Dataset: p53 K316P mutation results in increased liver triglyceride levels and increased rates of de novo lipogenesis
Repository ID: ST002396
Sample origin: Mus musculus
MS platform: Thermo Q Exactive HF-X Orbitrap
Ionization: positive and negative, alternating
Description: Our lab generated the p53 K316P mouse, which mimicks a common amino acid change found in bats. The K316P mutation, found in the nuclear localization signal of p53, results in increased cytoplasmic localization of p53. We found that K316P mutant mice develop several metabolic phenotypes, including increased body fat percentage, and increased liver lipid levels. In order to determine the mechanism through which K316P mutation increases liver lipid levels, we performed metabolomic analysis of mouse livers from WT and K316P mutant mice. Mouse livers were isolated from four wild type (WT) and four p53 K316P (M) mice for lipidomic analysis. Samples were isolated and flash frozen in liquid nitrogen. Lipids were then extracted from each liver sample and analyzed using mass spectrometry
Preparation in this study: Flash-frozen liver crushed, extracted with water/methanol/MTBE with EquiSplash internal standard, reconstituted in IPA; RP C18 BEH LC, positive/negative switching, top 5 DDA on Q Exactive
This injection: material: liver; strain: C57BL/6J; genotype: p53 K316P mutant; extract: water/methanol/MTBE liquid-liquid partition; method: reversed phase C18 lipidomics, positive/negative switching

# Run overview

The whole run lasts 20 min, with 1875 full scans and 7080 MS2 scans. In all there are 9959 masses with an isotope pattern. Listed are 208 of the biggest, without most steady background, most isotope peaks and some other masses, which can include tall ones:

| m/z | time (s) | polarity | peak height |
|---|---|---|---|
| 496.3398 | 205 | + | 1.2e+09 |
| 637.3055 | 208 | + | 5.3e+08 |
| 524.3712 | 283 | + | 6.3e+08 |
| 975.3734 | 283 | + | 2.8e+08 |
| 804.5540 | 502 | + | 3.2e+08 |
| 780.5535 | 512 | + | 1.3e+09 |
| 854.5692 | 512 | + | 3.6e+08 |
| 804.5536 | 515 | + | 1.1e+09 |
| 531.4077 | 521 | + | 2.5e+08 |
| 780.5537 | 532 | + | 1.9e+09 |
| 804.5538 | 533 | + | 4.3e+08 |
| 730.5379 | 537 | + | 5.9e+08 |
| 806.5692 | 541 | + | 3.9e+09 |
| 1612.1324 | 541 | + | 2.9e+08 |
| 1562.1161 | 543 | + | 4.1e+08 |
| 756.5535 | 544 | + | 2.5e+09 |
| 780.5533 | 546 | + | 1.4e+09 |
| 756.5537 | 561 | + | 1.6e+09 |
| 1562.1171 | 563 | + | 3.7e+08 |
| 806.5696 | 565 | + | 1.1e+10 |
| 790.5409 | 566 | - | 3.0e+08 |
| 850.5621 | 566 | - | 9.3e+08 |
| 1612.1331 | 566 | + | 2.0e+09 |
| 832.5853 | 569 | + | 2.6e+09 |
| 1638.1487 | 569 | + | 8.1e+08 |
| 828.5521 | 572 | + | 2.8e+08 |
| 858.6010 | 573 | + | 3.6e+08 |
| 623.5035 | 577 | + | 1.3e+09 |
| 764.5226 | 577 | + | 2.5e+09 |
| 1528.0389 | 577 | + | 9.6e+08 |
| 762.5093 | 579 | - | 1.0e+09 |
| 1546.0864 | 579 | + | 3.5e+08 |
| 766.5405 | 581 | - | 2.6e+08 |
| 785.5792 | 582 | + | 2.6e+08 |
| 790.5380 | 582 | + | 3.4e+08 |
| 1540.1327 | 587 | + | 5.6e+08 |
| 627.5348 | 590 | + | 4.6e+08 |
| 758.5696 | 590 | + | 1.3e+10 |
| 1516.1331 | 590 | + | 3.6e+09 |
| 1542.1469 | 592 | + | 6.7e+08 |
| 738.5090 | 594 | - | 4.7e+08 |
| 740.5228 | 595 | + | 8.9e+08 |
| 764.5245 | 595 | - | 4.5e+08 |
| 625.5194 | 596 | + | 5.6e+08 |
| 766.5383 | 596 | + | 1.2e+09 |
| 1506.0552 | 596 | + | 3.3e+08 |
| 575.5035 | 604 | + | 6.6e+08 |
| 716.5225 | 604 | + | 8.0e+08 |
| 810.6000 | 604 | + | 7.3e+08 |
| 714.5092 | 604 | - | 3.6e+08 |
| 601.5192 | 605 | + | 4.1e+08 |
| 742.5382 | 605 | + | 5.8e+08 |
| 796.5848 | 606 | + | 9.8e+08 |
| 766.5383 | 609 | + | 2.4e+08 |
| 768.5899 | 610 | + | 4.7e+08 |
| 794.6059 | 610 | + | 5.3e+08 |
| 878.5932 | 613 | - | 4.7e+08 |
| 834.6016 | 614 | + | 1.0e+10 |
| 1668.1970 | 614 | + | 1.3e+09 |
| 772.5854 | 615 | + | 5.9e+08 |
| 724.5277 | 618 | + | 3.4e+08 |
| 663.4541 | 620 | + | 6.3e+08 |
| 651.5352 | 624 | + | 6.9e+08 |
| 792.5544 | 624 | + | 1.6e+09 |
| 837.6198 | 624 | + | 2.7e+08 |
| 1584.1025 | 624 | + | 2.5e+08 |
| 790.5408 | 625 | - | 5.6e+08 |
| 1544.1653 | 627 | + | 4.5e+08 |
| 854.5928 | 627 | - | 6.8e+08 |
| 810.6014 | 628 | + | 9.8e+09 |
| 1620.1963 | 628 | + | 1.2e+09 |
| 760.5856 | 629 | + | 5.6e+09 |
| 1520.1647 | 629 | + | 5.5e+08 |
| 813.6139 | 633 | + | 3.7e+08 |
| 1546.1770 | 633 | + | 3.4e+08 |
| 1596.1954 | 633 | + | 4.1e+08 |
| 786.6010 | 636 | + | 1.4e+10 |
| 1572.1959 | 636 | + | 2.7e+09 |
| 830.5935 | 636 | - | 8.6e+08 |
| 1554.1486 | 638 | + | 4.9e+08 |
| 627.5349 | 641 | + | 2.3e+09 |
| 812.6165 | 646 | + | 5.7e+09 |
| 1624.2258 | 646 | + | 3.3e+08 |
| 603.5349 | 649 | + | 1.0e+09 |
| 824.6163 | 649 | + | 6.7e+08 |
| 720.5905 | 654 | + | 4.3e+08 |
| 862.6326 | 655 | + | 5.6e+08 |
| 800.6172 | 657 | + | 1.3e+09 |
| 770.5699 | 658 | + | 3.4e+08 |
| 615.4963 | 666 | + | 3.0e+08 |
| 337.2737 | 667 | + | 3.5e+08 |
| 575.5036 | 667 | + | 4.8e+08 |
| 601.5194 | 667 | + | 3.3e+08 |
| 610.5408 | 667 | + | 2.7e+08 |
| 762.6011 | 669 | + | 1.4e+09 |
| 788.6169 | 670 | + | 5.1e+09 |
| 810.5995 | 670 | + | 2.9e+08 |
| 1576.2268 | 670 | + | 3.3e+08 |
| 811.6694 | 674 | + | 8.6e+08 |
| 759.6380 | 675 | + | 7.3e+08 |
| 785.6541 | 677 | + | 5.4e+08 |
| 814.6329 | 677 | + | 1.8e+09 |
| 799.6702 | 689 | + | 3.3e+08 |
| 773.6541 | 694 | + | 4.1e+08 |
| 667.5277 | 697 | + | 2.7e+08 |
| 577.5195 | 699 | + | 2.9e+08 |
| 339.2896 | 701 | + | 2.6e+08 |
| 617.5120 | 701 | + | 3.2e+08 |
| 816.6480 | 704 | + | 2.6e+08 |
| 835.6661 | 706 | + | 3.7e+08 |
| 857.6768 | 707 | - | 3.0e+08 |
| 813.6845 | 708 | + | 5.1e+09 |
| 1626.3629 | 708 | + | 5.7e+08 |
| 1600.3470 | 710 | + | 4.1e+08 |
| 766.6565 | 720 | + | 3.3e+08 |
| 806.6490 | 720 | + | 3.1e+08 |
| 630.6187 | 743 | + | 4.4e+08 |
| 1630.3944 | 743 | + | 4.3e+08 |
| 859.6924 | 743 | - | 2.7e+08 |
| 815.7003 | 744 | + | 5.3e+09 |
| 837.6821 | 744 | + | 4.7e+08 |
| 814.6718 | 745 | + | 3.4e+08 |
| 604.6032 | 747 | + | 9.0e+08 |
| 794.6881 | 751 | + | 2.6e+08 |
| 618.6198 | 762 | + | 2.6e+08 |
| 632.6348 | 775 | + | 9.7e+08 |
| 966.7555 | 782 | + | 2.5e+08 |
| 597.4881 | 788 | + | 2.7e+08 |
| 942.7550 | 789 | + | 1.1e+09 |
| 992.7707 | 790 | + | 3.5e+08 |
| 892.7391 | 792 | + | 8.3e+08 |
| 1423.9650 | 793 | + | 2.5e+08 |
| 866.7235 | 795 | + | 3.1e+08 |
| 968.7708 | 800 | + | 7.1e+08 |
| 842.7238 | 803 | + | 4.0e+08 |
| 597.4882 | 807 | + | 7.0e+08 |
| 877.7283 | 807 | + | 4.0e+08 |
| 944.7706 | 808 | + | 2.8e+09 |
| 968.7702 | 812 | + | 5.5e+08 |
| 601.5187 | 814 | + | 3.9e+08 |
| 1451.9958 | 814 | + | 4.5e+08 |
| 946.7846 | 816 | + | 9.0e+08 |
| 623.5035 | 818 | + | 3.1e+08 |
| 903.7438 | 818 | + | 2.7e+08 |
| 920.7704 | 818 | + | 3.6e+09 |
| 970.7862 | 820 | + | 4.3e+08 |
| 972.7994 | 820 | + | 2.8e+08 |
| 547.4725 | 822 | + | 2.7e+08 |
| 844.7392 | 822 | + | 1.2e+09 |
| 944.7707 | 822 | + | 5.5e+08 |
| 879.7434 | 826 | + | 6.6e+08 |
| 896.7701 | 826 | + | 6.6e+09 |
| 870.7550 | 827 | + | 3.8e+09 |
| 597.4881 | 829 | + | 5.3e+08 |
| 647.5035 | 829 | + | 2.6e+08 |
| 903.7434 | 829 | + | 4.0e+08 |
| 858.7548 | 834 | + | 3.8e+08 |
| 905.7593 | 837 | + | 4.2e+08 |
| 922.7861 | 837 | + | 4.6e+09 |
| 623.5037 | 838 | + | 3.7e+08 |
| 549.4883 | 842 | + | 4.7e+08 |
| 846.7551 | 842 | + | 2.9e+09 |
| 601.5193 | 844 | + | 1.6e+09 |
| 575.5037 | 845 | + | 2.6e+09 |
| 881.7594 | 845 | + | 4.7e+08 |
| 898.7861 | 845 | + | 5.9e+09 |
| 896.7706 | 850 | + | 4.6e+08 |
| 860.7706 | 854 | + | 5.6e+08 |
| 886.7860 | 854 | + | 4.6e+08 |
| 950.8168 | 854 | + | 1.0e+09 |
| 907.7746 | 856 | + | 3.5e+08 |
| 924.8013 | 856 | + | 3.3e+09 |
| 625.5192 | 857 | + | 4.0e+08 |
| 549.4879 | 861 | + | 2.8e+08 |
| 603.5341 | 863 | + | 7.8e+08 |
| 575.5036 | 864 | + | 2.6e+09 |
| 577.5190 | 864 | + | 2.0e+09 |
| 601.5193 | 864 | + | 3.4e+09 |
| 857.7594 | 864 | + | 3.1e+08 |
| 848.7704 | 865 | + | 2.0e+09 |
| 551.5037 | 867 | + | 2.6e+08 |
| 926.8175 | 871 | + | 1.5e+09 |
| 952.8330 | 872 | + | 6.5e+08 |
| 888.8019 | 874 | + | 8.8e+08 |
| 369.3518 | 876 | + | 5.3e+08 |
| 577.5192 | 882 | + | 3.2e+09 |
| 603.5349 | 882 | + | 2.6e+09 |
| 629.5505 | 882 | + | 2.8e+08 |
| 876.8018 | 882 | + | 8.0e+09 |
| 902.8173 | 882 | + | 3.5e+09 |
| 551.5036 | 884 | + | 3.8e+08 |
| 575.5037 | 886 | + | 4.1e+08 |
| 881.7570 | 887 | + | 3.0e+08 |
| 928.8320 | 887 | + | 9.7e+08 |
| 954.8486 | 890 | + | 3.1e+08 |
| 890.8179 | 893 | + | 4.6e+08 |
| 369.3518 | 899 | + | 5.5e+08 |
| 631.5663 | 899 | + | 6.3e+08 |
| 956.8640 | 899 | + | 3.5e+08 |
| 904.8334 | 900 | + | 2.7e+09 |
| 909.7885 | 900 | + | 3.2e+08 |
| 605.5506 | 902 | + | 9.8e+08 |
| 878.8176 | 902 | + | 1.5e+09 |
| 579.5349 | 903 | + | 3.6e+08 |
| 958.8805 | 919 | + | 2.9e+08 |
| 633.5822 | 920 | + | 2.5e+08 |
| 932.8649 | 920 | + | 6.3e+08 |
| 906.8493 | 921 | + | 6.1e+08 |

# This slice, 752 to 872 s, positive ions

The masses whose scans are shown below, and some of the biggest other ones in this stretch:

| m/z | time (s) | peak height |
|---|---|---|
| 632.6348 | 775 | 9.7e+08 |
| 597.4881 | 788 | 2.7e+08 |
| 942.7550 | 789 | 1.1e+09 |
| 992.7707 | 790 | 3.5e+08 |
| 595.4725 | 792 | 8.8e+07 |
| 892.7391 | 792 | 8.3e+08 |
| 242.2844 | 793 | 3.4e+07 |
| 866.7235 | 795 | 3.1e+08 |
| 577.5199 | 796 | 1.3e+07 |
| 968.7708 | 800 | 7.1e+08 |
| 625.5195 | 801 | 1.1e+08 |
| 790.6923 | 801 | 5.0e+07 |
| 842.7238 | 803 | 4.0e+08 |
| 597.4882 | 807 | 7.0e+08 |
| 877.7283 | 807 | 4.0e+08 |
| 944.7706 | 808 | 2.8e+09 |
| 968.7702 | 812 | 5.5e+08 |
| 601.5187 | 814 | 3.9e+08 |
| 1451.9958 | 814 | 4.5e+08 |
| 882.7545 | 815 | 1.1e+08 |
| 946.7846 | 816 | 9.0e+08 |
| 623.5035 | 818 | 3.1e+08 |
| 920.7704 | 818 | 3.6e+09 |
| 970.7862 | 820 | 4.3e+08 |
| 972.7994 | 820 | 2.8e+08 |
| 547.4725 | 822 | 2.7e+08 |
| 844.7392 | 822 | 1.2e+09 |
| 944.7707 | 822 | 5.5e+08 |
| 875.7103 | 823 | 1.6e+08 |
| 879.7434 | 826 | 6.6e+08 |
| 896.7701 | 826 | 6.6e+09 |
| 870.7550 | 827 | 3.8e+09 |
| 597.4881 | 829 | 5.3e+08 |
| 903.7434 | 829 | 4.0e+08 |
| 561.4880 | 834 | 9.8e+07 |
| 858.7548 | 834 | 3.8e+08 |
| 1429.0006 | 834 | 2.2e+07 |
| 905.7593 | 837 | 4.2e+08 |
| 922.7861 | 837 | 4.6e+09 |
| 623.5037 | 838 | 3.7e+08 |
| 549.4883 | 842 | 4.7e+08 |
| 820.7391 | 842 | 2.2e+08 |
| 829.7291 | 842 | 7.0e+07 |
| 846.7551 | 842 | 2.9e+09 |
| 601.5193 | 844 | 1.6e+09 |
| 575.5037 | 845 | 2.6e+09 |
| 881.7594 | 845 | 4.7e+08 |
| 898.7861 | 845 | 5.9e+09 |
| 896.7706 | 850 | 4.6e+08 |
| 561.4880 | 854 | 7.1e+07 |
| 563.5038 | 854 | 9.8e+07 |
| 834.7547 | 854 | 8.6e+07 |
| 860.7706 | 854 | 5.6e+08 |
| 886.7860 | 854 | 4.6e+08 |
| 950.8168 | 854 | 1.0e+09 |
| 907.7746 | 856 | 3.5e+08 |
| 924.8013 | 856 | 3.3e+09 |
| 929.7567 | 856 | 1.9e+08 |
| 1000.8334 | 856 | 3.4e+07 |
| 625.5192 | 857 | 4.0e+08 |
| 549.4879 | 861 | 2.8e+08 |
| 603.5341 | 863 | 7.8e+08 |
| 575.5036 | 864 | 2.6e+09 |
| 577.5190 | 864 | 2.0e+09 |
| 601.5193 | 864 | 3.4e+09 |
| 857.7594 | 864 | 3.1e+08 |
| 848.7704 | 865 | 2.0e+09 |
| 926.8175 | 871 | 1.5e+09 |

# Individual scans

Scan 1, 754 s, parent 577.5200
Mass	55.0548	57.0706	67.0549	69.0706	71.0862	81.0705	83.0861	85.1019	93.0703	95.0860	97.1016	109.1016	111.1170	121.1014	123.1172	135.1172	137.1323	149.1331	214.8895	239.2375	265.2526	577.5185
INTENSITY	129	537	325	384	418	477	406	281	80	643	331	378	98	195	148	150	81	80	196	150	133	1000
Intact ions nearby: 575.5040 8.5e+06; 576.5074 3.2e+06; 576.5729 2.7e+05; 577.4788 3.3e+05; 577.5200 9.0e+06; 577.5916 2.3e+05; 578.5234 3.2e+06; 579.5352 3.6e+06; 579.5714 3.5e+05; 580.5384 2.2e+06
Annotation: Fragments: 95.0860 C7H11+, 81.0705 C6H9+, 71.0862 C5H11+, 57.0706 C4H9+. Ion formula C37H69O4+; adduct and structure open. Likely class: Glycerolipids.

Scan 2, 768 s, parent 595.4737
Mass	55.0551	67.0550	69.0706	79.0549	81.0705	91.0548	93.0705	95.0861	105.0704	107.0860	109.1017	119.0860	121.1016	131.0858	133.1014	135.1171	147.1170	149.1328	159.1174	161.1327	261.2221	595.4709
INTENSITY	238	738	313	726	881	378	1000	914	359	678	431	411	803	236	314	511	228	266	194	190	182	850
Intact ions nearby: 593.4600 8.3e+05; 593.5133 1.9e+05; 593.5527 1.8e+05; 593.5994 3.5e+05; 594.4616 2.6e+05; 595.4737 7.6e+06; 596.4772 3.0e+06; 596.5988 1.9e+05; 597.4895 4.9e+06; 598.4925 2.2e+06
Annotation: Assigned product ions: 121.1016 C9H13+, 95.0861 C7H11+, 93.0705 C7H9+, 81.0705 C6H9+, 79.0549 C6H7+, 67.0550 C5H7+. Ion formula C39H63O4+; adduct and structure open. Likely class: Glycerolipids.

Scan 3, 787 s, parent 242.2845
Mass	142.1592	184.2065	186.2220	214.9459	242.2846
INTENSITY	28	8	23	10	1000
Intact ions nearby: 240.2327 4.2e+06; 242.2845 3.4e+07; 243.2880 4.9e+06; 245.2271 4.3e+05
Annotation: Fragments: 186.2220 C12H28N+, 184.2065 C12H26N+, 142.1592 C9H20N+. Tetrabutylammonium, CCCC[N+](CCCC)(CCCC)CCCC or a close isomer (C16H36N, [M]+). Likely class: Organonitrogen compounds.
Chance of each structure for C16H36N [M]+: Tetrabutylammonium, CCCC[N+](CCCC)(CCCC)CCCC 0.45; other 0.55

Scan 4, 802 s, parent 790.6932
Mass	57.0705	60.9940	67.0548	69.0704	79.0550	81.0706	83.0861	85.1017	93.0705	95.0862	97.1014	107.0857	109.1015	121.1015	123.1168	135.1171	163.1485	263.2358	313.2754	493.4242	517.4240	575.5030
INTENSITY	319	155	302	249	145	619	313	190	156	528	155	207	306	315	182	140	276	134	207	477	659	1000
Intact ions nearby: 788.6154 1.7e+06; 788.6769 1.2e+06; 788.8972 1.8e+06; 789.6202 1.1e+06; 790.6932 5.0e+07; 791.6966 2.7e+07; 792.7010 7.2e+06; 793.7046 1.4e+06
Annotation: Level 3: TG 46:3 | C49H88O6 | [M+NH4]+.

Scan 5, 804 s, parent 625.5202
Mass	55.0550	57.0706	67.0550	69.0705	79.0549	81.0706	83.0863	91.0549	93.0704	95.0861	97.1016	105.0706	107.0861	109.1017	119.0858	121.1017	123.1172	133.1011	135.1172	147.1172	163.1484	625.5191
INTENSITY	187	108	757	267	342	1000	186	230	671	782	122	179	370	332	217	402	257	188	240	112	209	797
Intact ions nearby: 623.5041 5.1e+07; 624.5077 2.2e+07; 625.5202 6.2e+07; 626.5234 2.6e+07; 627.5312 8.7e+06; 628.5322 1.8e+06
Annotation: Assigned ions: 95.0861 C7H11+, 81.0706 C6H9+, 67.0550 C5H7+. Ion formula C41H69O4+; adduct and structure open. Likely class: Glycerolipids.

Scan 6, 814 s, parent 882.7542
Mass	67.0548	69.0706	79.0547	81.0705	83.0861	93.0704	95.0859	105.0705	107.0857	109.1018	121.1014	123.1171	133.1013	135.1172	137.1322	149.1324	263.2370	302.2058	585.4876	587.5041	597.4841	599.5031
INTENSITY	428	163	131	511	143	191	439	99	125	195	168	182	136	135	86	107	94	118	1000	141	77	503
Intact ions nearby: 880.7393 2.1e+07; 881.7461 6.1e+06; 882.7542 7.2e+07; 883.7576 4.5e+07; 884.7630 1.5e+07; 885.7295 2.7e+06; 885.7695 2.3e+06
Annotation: Assigned product ions: 599.5031 C39H67O4+, 585.4876 C38H65O4+, 95.0859 C7H11+, 81.0705 C6H9+. triacylglycerol; TG 53:6; C56H96O6; [M+NH4]+.

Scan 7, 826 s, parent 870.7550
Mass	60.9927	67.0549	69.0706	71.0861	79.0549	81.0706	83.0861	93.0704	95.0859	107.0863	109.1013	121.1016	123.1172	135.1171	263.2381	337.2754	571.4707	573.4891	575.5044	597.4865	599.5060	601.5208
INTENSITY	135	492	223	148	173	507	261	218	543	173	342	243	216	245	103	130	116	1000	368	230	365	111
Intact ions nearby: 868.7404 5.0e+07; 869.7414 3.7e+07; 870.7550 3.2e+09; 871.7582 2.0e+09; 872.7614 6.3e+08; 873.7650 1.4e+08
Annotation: Assigned product ions: 573.4891 C37H65O4+, 95.0859 C7H11+, 81.0706 C6H9+, 67.0549 C5H7+. triacylglycerol; TG 52:5; C55H96O6; [M+NH4]+.

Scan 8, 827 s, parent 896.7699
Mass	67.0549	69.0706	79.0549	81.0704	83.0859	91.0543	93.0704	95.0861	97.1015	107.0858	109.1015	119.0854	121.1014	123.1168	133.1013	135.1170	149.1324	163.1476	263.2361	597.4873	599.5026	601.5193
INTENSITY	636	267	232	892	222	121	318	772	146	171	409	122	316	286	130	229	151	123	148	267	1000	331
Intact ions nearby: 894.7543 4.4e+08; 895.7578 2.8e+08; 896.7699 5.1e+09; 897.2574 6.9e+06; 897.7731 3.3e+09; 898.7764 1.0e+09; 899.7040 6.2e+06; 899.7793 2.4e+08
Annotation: triacylglycerol; TG 54:6; C57H98O6; [M+NH4]+. Only the total of carbons and double bonds is known.

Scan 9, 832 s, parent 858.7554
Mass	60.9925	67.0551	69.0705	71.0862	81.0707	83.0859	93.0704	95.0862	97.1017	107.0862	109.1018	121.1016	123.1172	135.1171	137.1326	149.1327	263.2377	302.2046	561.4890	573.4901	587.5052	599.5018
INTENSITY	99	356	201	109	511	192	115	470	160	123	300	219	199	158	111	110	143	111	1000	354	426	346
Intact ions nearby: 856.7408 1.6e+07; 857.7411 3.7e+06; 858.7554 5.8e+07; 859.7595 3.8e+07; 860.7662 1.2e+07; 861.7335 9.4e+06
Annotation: Assigned product ions: 561.4890 C36H65O4+, 95.0862 C7H11+, 81.0707 C6H9+. triacylglycerol; TG 51:4; C54H96O6; [M+NH4]+. Only the total of carbons and double bonds is known.

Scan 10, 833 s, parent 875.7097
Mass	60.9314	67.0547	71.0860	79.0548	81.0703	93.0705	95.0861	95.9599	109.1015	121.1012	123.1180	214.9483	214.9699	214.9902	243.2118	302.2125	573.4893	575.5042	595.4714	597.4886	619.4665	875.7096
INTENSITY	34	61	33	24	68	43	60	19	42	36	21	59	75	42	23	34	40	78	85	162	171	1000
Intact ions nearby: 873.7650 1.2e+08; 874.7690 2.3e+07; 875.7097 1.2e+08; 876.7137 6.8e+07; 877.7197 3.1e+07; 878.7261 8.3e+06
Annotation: Comes out with scan 7, and together they fit one molecule, C55H96O6, as [M+NH4]+ there and [M+Na]+ here. So this ion is probably C55H96NaO6+.

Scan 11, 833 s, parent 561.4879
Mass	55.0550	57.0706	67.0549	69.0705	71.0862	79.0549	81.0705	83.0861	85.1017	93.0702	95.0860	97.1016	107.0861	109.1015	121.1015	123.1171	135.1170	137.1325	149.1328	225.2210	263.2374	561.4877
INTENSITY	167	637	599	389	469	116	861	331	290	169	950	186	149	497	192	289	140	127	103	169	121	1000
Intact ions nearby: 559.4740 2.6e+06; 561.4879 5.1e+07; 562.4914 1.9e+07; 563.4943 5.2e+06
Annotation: Appears at about the same time as scan 9, which has this ion among its fragments, so it may be a piece formed before the scan. Going by this scan only: Assigned product ions: 95.0860 C7H11+, 81.0705 C6H9+, 67.0549 C5H7+, 57.0706 C4H9+. Ion formula C36H65O4+; adduct and structure open.

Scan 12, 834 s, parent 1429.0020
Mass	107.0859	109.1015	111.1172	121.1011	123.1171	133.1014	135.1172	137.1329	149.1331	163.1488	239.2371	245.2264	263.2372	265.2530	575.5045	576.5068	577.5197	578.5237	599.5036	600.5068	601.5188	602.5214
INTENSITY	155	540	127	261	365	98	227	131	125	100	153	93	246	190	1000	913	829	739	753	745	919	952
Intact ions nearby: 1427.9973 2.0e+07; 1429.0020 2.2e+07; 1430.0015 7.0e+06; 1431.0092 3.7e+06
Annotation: Ion formula C79H145O17P2+; adduct and structure open. The selected precursor is its M+1 isotope peak.

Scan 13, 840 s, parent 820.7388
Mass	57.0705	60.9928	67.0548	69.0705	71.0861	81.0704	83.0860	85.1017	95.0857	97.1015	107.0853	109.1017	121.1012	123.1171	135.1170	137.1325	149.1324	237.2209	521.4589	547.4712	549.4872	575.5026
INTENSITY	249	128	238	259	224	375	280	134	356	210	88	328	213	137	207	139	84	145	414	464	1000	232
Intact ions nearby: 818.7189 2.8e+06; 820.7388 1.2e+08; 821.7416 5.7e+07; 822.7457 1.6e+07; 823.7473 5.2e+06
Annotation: Fragments: 549.4872 C35H65O4+, 521.4589 C33H61O4+. triacylglycerol; TG 48:2; C51H94O6; [M+NH4]+.

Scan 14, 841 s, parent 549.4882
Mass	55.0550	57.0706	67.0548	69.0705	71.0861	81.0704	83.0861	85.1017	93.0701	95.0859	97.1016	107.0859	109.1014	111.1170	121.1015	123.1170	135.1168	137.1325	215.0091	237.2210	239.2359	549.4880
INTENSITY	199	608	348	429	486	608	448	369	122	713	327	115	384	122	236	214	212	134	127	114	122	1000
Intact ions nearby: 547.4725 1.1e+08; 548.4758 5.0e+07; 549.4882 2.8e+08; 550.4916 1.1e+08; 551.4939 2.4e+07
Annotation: Ion formula C35H65O4+; adduct and structure open. Likely class: Glycerolipids.

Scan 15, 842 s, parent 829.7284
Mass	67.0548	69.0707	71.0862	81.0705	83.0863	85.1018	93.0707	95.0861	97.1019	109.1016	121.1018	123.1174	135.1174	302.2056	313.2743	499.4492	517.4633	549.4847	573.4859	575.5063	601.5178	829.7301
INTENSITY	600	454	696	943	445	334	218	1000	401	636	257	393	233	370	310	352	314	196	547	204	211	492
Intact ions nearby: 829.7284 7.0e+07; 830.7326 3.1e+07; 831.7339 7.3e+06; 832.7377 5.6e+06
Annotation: Assigned ions: 109.1016 C8H13+, 95.0861 C7H11+, 81.0705 C6H9+, 71.0862 C5H11+. Ion formula probably C53H97O6+.

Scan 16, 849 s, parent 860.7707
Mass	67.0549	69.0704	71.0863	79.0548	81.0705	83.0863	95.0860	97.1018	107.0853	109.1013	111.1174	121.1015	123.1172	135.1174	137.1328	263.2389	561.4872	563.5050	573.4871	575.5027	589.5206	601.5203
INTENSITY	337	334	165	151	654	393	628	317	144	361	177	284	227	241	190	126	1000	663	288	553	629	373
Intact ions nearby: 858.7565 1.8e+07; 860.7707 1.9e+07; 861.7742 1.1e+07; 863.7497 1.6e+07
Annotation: Fragments: 589.5206 C38H69O4+, 563.5050 C36H67O4+, 561.4872 C36H65O4+, 95.0860 C7H11+, 83.0863 C6H11+, 81.0705 C6H9+. triacylglycerol; TG 51:3; C54H98O6; [M+NH4]+.

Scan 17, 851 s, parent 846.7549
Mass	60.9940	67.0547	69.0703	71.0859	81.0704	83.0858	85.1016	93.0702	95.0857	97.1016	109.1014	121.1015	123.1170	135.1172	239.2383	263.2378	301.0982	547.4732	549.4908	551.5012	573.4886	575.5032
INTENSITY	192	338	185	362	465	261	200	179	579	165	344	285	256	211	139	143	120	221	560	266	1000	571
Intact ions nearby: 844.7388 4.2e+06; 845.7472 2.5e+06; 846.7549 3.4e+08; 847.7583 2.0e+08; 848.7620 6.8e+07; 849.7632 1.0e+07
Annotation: Assigned ions: 575.5032 C37H67O4+, 573.4886 C37H65O4+, 95.0857 C7H11+. Lipid: TG 50:3 (C53H96O6, [M+NH4]+).

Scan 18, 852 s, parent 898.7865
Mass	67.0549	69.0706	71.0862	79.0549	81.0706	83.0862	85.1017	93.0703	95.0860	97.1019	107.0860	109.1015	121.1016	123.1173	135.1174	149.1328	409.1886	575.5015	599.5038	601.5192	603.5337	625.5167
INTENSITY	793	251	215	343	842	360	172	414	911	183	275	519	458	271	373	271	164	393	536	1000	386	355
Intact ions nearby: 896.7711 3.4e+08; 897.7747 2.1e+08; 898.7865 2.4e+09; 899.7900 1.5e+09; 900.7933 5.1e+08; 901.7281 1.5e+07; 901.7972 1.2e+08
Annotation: Fragments: 601.5192 C39H69O4+, 95.0860 C7H11+. [M+NH4]+ of TG 54:5, C57H100O6 (rule-based lipid annotation).

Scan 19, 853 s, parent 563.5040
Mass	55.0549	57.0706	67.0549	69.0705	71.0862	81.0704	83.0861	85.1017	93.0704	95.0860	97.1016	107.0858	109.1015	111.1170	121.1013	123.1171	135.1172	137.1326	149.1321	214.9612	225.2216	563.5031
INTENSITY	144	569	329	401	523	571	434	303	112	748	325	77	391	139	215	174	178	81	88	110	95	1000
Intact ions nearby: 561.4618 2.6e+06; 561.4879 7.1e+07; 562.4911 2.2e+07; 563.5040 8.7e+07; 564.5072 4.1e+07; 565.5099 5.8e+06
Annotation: Appears at about the same time as scan 16, which has this ion among its fragments, so it may be a piece broken off in the ion source. Going by this scan only: Peaks explained: 95.0860 C7H11+, 81.0704 C6H9+, 57.0706 C4H9+. Ion formula C36H67O4+; adduct and structure open. Likely class: Glycerolipids.

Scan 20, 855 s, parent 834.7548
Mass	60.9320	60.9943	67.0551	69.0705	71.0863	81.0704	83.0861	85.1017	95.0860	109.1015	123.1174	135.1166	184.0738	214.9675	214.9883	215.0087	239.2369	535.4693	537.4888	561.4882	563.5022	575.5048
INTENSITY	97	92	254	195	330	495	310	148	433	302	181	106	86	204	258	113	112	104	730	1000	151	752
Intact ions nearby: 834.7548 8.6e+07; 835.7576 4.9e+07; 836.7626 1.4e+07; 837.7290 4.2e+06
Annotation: Fragment formulas: 575.5048 C37H67O4+, 561.4882 C36H65O4+. Level 3: TG 49:2 | C52H96O6 | [M+NH4]+.

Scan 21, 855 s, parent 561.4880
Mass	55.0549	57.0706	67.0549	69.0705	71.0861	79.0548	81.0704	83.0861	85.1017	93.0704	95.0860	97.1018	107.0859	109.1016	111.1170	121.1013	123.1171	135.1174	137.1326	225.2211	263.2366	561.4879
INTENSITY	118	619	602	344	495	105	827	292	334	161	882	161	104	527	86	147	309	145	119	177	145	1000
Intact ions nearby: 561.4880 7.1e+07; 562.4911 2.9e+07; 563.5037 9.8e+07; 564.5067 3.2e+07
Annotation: Elutes with scan 16, which has this ion among its fragments, so it may be a piece broken off in the ion source. Without that clue: Assigned ions: 95.0860 C7H11+, 81.0704 C6H9+, 57.0706 C4H9+. Ion formula C36H65O4+; adduct and structure open. Likely class: Fatty Acyls.

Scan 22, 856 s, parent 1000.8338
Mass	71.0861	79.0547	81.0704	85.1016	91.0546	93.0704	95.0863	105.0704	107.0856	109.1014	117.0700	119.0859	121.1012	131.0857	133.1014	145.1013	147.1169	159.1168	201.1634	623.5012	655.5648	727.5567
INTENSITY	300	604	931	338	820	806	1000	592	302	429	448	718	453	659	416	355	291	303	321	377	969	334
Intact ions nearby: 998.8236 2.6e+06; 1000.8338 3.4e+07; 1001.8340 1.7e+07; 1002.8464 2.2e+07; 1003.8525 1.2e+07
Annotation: Fragments: 95.0863 C7H11+, 93.0704 C7H9+, 91.0546 C7H7+, 81.0704 C6H9+. Ion formula C65H110NO6+; adduct and structure open. Likely class: Glycerolipids.

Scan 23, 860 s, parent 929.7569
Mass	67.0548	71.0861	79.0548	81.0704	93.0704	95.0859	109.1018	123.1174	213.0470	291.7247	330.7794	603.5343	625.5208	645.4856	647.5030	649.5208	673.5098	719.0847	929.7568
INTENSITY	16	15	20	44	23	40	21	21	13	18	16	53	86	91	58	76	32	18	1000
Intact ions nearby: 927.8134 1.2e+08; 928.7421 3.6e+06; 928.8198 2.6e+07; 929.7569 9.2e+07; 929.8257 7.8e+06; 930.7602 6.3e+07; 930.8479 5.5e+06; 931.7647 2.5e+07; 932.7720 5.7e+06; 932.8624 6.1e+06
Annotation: Fragments: 645.4856 C41H66NaO4+, 123.1174 C9H15+, 109.1018 C8H13+, 95.0859 C7H11+, 93.0704 C7H9+, 81.0704 C6H9+. C59H102NaO6+; most likely C59H102O6 as [M+Na]+. No structure assigned. Likely class: Glycerolipids.

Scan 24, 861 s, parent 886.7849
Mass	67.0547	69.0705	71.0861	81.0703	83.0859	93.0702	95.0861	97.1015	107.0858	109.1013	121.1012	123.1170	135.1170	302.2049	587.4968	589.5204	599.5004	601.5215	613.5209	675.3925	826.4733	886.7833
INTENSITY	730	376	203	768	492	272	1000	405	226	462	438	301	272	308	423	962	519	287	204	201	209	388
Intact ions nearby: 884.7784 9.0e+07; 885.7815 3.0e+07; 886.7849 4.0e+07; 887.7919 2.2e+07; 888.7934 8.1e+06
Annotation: Ion formula probably C56H104NO6+.

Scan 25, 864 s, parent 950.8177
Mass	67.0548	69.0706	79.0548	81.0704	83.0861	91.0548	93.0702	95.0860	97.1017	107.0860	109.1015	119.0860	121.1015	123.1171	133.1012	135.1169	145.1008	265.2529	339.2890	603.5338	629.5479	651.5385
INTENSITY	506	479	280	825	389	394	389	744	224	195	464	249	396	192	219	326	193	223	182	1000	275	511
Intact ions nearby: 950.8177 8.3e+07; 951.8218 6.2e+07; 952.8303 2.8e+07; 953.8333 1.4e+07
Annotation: Fragments: 95.0860 C7H11+, 81.0704 C6H9+. triacylglycerol; TG 58:7; C61H104O6; [M+NH4]+. Sum composition; the individual chains are not resolved.

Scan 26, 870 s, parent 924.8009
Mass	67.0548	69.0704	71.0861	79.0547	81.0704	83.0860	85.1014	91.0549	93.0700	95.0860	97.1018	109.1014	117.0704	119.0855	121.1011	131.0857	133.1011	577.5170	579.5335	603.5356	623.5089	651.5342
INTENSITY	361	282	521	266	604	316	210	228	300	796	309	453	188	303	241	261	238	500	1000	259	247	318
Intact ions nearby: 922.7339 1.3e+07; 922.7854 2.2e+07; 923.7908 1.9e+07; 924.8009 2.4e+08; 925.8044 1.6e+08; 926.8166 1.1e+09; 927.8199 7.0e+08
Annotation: Comes out with scan 23, and together they fit one molecule, C59H102O6, as [M+Na]+ there and [M+NH4]+ here. Assigned ions: 95.0860 C7H11+, 81.0704 C6H9+. triacylglycerol; TG 56:6; C59H102O6; [M+NH4]+.

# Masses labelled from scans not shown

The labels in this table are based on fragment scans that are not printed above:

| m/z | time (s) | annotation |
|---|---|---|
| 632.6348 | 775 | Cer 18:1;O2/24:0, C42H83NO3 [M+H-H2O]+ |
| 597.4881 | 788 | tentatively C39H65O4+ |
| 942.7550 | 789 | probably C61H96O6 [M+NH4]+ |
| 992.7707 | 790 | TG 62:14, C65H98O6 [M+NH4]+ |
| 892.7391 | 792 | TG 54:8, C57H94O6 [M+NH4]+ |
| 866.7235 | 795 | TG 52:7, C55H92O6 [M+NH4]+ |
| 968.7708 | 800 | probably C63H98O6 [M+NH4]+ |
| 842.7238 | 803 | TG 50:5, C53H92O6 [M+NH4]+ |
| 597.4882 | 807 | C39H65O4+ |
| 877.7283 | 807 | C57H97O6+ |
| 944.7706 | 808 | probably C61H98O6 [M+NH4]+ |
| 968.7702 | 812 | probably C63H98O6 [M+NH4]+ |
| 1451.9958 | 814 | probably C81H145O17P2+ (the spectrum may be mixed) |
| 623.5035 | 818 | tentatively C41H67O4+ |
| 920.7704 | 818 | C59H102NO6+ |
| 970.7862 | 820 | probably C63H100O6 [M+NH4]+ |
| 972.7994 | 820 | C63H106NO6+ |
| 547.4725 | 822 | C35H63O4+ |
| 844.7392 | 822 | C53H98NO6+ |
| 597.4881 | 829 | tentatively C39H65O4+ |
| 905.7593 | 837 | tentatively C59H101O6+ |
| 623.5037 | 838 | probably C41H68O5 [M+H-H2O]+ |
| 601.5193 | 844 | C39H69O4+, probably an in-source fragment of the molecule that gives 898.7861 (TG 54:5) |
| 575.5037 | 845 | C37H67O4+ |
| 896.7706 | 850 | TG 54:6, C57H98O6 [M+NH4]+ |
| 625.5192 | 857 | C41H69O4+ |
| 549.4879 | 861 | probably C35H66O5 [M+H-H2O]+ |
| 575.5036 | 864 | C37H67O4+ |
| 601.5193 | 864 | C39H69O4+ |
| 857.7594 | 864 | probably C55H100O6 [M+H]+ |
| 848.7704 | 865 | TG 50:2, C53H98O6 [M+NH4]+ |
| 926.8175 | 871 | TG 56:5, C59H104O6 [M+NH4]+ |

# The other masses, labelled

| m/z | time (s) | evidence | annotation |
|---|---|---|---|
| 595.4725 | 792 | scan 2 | C39H63O4+ |
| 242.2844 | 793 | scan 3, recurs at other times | Tetrabutylammonium or an isomer, C16H36N [M]+, usually a lab contaminant (perhaps background, or a peak's tail) |
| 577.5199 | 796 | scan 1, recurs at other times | C37H69O4+ (perhaps background, or a peak's tail) |
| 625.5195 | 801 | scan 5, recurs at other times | C41H69O4+ (perhaps background, or a peak's tail) |
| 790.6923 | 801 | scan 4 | TG 46:3, C49H88O6 [M+NH4]+ |
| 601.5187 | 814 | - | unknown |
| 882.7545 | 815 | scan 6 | TG 53:6, C56H96O6 [M+NH4]+ |
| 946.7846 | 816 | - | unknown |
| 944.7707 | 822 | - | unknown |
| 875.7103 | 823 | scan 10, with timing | probably [M+Na]+ of the molecule that gives 870.7550 (TG 52:5) |
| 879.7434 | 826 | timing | probably [M+H]+ of the molecule that gives 896.7701 (TG 54:6) |
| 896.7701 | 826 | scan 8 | TG 54:6, C57H98O6 [M+NH4]+ |
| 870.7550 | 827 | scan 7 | TG 52:5, C55H96O6 [M+NH4]+ |
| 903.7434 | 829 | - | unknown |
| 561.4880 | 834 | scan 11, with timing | C36H65O4+, probably an in-source fragment of the molecule that gives 858.7548 (TG 51:4) |
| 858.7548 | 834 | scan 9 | TG 51:4, C54H96O6 [M+NH4]+ |
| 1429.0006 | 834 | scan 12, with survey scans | probably an isotope peak of 1427.9993 |
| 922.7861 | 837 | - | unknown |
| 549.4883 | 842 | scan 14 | C35H65O4+ |
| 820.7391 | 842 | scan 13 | TG 48:2, C51H94O6 [M+NH4]+ |
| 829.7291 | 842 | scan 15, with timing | probably [M+H]+ of the molecule that gives 846.7551 (TG 50:3) |
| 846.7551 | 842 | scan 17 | TG 50:3, C53H96O6 [M+NH4]+ |
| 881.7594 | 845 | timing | probably [M+H]+ of the molecule that gives 898.7861 (TG 54:5) |
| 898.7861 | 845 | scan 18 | TG 54:5, C57H100O6 [M+NH4]+ |
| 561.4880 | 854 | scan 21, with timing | C36H65O4+, probably an in-source fragment of the molecule that gives 860.7706 (TG 51:3) |
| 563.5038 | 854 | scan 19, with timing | C36H67O4+, probably an in-source fragment of the molecule that gives 860.7706 (TG 51:3) |
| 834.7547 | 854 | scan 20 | TG 49:2, C52H96O6 [M+NH4]+ |
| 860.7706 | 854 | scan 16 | TG 51:3, C54H98O6 [M+NH4]+ |
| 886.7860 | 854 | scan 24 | tentatively C56H104NO6+ |
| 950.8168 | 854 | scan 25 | TG 58:7, C61H104O6 [M+NH4]+ |
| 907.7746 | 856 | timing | probably [M+H]+ of the molecule that gives 924.8013 (TG 56:6) |
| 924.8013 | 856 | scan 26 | TG 56:6, C59H102O6 [M+NH4]+ |
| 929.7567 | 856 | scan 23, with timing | probably [M+Na]+ of the molecule that gives 924.8013 (TG 56:6) |
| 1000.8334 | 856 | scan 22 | C65H110NO6+ |
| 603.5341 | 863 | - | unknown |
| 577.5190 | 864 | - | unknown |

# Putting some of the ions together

- At 826 s, 2 masses probably come from one molecule, TG 54:6 (C57H98O6): 896.7701 [M+NH4]+ and 879.7434 [M+H]+.
- At 827 s, 2 masses probably come from one molecule, TG 52:5 (C55H96O6): 870.7550 [M+NH4]+ and 875.7103 [M+Na]+.
- At 834 s, 2 masses probably come from one molecule, TG 51:4 (C54H96O6): 858.7548 [M+NH4]+ and 561.4880 fragment.
- At 842 s, 2 masses probably come from one molecule, TG 50:3 (C53H96O6): 846.7551 [M+NH4]+ and 829.7291 [M+H]+.
- At 845 s, 3 masses probably come from one molecule, TG 54:5 (C57H100O6): 898.7861 [M+NH4]+, 881.7594 [M+H]+ and 601.5193 fragment.
- At 854 s, 3 masses probably come from one molecule, TG 51:3 (C54H98O6): 860.7706 [M+NH4]+, 561.4880 fragment and 563.5038 fragment.
- At 856 s, 3 masses probably come from one molecule, TG 56:6 (C59H102O6): 924.8013 [M+NH4]+, 907.7746 [M+H]+ and 929.7567 [M+Na]+.